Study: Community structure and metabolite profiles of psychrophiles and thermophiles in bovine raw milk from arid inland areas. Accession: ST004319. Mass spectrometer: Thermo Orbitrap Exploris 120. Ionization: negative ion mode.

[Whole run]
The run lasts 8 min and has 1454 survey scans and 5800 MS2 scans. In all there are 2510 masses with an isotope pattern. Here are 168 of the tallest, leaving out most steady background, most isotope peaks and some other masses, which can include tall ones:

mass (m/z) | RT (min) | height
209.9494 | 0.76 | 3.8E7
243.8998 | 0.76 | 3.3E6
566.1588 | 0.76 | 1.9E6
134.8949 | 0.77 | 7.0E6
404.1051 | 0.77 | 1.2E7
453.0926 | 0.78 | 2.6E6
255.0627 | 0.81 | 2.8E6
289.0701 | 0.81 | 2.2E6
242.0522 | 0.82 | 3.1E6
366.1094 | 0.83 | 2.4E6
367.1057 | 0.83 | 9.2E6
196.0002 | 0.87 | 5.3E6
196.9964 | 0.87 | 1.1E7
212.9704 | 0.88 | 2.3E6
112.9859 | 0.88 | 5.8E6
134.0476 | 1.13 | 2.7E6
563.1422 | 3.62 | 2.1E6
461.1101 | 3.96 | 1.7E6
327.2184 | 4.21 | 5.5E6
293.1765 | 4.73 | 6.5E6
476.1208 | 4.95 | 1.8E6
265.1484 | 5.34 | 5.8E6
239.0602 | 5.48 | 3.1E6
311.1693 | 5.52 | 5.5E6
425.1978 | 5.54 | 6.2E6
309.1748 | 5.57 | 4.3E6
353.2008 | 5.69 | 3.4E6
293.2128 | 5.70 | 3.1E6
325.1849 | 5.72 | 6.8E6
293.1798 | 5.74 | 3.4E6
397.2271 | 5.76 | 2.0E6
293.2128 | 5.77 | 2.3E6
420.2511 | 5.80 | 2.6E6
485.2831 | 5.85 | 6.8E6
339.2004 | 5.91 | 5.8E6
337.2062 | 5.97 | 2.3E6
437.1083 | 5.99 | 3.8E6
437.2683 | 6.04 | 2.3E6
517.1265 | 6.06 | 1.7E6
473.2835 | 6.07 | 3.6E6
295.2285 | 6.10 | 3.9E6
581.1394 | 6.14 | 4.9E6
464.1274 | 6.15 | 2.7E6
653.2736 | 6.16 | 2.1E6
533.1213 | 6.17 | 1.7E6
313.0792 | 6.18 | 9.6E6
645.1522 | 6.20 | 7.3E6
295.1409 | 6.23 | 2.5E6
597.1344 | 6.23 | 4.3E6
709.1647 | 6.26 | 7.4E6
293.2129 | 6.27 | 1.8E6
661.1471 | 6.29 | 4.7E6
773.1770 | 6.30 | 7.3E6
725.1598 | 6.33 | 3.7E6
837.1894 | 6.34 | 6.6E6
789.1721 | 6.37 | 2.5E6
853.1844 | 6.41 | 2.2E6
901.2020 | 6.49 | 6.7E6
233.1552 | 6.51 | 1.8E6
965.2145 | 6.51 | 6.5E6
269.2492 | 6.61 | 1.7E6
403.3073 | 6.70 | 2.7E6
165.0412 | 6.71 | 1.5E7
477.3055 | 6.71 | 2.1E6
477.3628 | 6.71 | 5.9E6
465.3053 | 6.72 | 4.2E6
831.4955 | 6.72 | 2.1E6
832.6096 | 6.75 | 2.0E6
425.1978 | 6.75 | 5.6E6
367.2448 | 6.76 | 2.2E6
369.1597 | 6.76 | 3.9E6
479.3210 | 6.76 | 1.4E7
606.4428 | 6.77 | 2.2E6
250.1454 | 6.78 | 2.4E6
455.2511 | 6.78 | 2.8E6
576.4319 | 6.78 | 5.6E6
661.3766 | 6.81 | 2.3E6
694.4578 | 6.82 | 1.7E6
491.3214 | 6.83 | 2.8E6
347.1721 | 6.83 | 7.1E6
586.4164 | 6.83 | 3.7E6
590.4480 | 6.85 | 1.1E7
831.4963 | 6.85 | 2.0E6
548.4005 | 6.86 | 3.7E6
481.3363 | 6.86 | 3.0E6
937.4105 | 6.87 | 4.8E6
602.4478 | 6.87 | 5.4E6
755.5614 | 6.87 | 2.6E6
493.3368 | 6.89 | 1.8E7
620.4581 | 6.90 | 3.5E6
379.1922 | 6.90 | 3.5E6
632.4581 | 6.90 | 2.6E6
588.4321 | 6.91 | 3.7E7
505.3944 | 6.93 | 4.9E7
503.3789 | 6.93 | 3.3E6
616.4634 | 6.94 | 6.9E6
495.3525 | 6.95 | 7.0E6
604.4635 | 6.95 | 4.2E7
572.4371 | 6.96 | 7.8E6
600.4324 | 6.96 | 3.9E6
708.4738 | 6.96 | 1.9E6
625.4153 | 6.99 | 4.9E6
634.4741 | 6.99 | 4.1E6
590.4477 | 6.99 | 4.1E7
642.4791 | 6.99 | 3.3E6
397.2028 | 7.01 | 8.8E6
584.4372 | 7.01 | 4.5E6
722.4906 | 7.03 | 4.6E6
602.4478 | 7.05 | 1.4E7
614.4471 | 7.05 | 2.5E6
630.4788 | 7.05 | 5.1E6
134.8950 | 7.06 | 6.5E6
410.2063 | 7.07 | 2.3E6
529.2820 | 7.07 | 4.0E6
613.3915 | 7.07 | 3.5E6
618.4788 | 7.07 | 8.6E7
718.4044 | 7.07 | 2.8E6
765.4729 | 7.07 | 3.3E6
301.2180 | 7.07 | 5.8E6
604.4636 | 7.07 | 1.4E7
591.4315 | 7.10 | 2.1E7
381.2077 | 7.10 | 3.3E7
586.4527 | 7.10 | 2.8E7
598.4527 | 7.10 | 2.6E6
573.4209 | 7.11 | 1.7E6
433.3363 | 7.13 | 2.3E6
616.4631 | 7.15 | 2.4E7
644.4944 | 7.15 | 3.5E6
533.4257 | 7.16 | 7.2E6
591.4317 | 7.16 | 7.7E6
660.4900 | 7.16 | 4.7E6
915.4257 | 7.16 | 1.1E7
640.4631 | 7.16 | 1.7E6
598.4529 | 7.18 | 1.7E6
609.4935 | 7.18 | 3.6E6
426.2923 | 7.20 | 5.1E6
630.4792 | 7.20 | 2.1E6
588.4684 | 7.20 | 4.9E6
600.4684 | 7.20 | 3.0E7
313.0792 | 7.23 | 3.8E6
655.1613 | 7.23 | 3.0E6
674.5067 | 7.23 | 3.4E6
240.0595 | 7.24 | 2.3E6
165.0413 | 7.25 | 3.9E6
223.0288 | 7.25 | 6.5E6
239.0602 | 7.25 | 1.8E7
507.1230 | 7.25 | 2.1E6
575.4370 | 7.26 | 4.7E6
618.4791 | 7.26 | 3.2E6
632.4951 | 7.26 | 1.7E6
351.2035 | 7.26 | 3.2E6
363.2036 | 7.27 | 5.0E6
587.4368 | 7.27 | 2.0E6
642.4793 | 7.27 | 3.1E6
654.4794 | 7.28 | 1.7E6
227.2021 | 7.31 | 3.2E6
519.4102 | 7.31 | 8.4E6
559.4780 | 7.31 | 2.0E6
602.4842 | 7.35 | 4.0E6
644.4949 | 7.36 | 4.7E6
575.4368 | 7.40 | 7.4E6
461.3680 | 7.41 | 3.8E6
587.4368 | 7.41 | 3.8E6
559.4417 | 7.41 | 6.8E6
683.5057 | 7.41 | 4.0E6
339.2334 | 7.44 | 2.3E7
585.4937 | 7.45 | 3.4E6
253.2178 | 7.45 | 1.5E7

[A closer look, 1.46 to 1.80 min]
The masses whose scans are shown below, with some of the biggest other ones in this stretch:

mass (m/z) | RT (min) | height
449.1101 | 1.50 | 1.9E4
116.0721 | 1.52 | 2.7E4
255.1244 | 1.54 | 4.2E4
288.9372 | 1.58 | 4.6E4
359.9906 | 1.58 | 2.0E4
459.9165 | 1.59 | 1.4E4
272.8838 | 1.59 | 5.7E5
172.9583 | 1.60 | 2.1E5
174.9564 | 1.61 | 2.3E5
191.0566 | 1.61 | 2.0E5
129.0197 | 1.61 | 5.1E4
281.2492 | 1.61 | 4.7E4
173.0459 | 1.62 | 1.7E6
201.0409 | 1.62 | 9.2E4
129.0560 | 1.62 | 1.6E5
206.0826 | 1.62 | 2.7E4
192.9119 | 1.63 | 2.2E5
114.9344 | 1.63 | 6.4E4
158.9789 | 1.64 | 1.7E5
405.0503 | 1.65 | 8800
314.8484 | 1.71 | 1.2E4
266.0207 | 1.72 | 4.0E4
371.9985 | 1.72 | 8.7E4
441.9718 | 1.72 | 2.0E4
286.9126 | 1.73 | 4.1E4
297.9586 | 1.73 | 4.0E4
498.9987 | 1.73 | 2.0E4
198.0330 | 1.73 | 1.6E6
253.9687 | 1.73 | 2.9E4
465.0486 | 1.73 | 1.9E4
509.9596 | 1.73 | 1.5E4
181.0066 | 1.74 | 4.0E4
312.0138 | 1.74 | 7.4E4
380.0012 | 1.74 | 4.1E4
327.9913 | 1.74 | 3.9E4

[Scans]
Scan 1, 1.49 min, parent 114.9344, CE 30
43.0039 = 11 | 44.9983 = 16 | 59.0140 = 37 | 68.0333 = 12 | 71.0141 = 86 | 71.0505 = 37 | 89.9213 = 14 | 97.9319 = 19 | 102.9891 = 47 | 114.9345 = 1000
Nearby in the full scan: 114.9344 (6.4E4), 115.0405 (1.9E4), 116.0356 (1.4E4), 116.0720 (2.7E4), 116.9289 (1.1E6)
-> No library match. No formula scored well.

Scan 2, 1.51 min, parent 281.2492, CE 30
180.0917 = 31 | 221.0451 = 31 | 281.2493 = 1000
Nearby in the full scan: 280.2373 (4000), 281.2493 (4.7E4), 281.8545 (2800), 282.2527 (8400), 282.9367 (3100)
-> Composition C18H33O2-; not identified further. This scan alone may not settle the call.

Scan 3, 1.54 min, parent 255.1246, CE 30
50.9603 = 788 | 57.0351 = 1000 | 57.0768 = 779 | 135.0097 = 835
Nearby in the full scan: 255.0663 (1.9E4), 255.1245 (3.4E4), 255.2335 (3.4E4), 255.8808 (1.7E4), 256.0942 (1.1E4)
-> Ion formula probably C13H19O5-. (p = 0.84) The spectrum may be mixed.

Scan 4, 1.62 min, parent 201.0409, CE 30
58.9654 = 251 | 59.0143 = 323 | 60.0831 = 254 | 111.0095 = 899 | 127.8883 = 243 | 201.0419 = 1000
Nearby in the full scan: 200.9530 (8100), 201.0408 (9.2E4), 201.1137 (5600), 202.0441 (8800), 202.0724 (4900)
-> Composition C8H9O6-; not identified further. (p = 0.96).
Ranked candidates for C8H10O6 [M-H]-:
- 2-(1,2-dihydroxypropyl)-1,3-dioxepine-4,7-dione, CC(O)C(O)C1OC(=O)C=CC(=O)O1, p=0.26
- 2-[2-(2-ethoxy-2-oxoethyl)-3-oxooxiran-2-yl]acetic acid, CCOC(=O)CC1(CC(=O)O)OC1=O, p=0.11
- [5-(2-hydroxyethyl)-2-oxo-1,3-dioxol-4-yl]methyl acetate, CC(=O)OCc1oc(=O)oc1CCO, p=0.09
- something else, p=0.54

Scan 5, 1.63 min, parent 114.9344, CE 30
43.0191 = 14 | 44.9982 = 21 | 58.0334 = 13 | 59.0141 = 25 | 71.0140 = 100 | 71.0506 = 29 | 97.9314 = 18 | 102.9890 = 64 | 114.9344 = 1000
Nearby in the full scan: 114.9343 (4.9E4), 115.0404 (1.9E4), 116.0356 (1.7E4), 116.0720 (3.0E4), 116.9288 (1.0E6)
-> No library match. No formula scored well.

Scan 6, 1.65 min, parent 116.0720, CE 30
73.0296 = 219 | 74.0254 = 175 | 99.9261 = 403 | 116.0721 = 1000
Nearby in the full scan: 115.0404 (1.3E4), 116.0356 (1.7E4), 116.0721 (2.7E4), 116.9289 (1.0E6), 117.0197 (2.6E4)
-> Composition C5H10NO2-; not identified further. This scan alone may not settle the call.

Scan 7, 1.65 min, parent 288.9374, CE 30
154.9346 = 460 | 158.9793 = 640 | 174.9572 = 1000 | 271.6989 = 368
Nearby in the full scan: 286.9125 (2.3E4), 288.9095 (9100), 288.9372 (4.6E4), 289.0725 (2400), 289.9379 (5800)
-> Likely inorganic or metal-containing ion. (p = 0.65)

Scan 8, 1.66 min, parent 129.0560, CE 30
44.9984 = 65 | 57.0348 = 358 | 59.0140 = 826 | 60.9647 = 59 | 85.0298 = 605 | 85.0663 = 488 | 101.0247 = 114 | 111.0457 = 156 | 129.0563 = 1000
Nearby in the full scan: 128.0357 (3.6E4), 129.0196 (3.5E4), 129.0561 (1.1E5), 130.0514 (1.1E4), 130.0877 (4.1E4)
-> Composition C6H9O3-; not identified further. (p = 1.00)

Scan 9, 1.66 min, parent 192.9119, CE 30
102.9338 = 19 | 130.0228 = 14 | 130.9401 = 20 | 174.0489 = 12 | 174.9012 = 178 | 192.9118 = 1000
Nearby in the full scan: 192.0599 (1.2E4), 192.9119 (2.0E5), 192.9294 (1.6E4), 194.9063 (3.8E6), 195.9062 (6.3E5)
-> Likely inorganic or metal-containing ion. (p = 0.80)

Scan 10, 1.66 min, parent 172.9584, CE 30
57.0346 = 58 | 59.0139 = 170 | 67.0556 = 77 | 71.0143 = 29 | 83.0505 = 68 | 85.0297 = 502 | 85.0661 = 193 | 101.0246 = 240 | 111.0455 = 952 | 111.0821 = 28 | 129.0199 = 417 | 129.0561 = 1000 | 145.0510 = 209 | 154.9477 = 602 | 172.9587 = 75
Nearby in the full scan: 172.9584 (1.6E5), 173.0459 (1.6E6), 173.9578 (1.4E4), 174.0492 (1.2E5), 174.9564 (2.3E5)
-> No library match. No formula scored well. Losses from the precursor: H2O to 154.9477. The spectrum may be mixed.

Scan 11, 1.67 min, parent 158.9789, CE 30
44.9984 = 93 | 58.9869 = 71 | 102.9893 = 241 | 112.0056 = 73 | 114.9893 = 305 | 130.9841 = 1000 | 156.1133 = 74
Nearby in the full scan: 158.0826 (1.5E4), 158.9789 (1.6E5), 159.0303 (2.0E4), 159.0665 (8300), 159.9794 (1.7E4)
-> Reads as magnesium adduct ion (MgC3H3O6-). (p = 0.86)

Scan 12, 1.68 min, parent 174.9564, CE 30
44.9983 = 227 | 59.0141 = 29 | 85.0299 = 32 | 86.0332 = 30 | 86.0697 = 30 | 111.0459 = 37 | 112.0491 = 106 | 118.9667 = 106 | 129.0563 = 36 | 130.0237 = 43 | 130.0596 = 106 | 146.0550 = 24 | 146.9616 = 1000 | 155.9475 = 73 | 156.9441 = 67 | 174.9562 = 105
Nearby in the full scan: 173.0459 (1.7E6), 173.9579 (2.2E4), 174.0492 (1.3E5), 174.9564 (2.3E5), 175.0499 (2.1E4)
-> Likely inorganic or metal-containing ion. This scan alone may not settle the call. (p = 0.78)

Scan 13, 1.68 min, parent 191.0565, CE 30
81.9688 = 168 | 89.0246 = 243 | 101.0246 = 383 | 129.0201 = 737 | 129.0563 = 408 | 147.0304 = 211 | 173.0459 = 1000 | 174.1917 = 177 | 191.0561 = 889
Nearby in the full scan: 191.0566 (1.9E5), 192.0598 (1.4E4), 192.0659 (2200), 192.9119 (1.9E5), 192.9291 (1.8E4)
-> Composition C7H11O6-; not identified further. (p = 1.00)

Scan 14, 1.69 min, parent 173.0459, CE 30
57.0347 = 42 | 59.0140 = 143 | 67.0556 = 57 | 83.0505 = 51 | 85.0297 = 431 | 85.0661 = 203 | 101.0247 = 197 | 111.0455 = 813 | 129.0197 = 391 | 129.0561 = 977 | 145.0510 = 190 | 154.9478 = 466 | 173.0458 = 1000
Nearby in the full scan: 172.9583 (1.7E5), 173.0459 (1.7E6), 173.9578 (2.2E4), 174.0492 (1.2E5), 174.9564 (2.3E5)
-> C7H9O5-; most likely C7H10O5 as [M-H]-. No structure assigned. (p = 0.99).
Ranked candidates for C7H10O5 [M-H]-:
- 2-Oxoheptanedioic acid, O=C(O)CCCCC(=O)C(=O)O, p=0.30
- C=C(C(=O)O)C(O)CCC(=O)O (in silico), p=0.05
- 2-(2-oxoethyl)pentanedioic acid, O=CCC(CCC(=O)O)C(=O)O, p=0.04
- O=C(O)CCC1OC(=O)CC1O (in silico), p=0.03
- something else, p=0.58

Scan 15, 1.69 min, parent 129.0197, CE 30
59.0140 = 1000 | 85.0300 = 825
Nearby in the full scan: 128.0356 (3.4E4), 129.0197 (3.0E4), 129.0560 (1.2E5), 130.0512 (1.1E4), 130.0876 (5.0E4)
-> C5H5O4-; most likely C5H6O4 as [M-H]-. No structure assigned. This scan alone may not settle the call. (p = 0.84) The spectrum may be mixed.
Ranked candidates for C5H6O4 [M-H]-:
- Acetylpyruvic acid, CC(=O)CC(=O)C(=O)O, p=0.34
- O=C1CCC(C(=O)O)O1, p=0.15
- something else, p=0.51

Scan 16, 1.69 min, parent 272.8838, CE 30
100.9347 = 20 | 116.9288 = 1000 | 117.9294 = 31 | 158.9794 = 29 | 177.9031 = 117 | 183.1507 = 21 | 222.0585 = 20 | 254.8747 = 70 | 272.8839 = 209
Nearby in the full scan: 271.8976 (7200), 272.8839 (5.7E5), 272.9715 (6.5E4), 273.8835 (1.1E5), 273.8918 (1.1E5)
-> Likely inorganic or metal-containing ion. (p = 0.80)

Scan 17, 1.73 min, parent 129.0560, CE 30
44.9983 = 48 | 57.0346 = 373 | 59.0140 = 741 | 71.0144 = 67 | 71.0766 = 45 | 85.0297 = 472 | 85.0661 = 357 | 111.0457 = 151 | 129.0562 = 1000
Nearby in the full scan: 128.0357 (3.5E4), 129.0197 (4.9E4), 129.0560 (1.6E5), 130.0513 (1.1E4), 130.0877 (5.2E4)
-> Composition C6H9O3-; not identified further. (p = 1.00)

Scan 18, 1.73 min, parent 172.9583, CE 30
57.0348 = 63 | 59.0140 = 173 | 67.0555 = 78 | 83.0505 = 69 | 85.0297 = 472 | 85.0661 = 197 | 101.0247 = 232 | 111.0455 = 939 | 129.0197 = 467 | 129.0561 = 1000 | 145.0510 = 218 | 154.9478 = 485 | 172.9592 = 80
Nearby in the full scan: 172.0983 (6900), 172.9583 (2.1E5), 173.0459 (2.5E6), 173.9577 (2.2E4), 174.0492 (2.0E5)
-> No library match. No formula scored well. Losses from the precursor: H2O to 154.9478. The spectrum may be mixed.

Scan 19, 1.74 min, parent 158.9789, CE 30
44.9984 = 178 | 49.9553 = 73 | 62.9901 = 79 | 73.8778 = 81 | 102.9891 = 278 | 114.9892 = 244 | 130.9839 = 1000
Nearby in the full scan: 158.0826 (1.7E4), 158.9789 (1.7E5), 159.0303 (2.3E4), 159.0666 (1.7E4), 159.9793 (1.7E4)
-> Reads as magnesium adduct ion (MgC3H3O6-). (p = 0.86)

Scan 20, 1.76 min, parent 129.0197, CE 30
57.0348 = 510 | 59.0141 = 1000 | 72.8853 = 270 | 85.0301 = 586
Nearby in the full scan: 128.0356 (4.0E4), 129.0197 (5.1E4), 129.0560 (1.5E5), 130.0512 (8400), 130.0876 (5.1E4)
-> C5H5O4-; most likely C5H6O4 as [M-H]-. No structure assigned. (p = 0.90) The spectrum may be mixed.
Ranked candidates for C5H6O4 [M-H]-:
- Acetylpyruvic acid, CC(=O)CC(=O)C(=O)O, p=0.21
- O=C1CCC(C(=O)O)O1, p=0.16
- something else, p=0.63

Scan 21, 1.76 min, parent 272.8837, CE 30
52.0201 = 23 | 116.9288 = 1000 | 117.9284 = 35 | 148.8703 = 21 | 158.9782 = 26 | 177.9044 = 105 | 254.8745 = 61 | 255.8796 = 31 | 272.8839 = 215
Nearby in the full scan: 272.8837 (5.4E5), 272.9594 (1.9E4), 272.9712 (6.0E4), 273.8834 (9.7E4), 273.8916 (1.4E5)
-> Likely inorganic or metal-containing ion. (p = 0.80)

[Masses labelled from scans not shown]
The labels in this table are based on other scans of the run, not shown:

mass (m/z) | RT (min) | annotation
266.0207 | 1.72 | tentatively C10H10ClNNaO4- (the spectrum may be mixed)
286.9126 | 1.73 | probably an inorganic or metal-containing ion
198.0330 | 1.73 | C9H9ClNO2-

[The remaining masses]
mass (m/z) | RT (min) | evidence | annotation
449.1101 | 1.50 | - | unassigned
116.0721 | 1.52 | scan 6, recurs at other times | probably C5H10NO2- (perhaps background, or a peak's tail)
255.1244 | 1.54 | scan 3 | tentatively C13H19O5- (the spectrum may be mixed)
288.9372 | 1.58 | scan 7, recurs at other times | probably an inorganic or metal-containing ion (perhaps background, or a peak's tail)
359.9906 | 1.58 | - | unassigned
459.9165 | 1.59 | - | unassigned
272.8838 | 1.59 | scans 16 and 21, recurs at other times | probably an inorganic or metal-containing ion (perhaps background, or a peak's tail)
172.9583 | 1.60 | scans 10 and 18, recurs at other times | unassigned (perhaps background, or a peak's tail)
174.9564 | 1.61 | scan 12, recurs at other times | probably an inorganic or metal-containing ion (perhaps background, or a peak's tail)
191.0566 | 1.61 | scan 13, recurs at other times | C7H11O6- (perhaps background, or a peak's tail)
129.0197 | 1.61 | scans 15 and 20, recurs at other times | probably C5H6O4 [M-H]- (the spectrum may be mixed) (perhaps background, or a peak's tail)
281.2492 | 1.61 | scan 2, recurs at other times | probably C18H33O2- (perhaps background, or a peak's tail)
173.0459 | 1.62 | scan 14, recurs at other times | probably C7H10O5 [M-H]- (perhaps background, or a peak's tail)
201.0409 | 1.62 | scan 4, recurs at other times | C8H9O6- (perhaps background, or a peak's tail)
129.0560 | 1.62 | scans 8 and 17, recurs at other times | C6H9O3- (perhaps background, or a peak's tail)
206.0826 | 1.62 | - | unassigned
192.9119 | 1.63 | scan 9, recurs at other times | probably an inorganic or metal-containing ion (perhaps background, or a peak's tail)
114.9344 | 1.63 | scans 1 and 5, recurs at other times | unassigned (perhaps background, or a peak's tail)
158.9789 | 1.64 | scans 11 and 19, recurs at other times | probably a magnesium adduct ion (perhaps background, or a peak's tail)
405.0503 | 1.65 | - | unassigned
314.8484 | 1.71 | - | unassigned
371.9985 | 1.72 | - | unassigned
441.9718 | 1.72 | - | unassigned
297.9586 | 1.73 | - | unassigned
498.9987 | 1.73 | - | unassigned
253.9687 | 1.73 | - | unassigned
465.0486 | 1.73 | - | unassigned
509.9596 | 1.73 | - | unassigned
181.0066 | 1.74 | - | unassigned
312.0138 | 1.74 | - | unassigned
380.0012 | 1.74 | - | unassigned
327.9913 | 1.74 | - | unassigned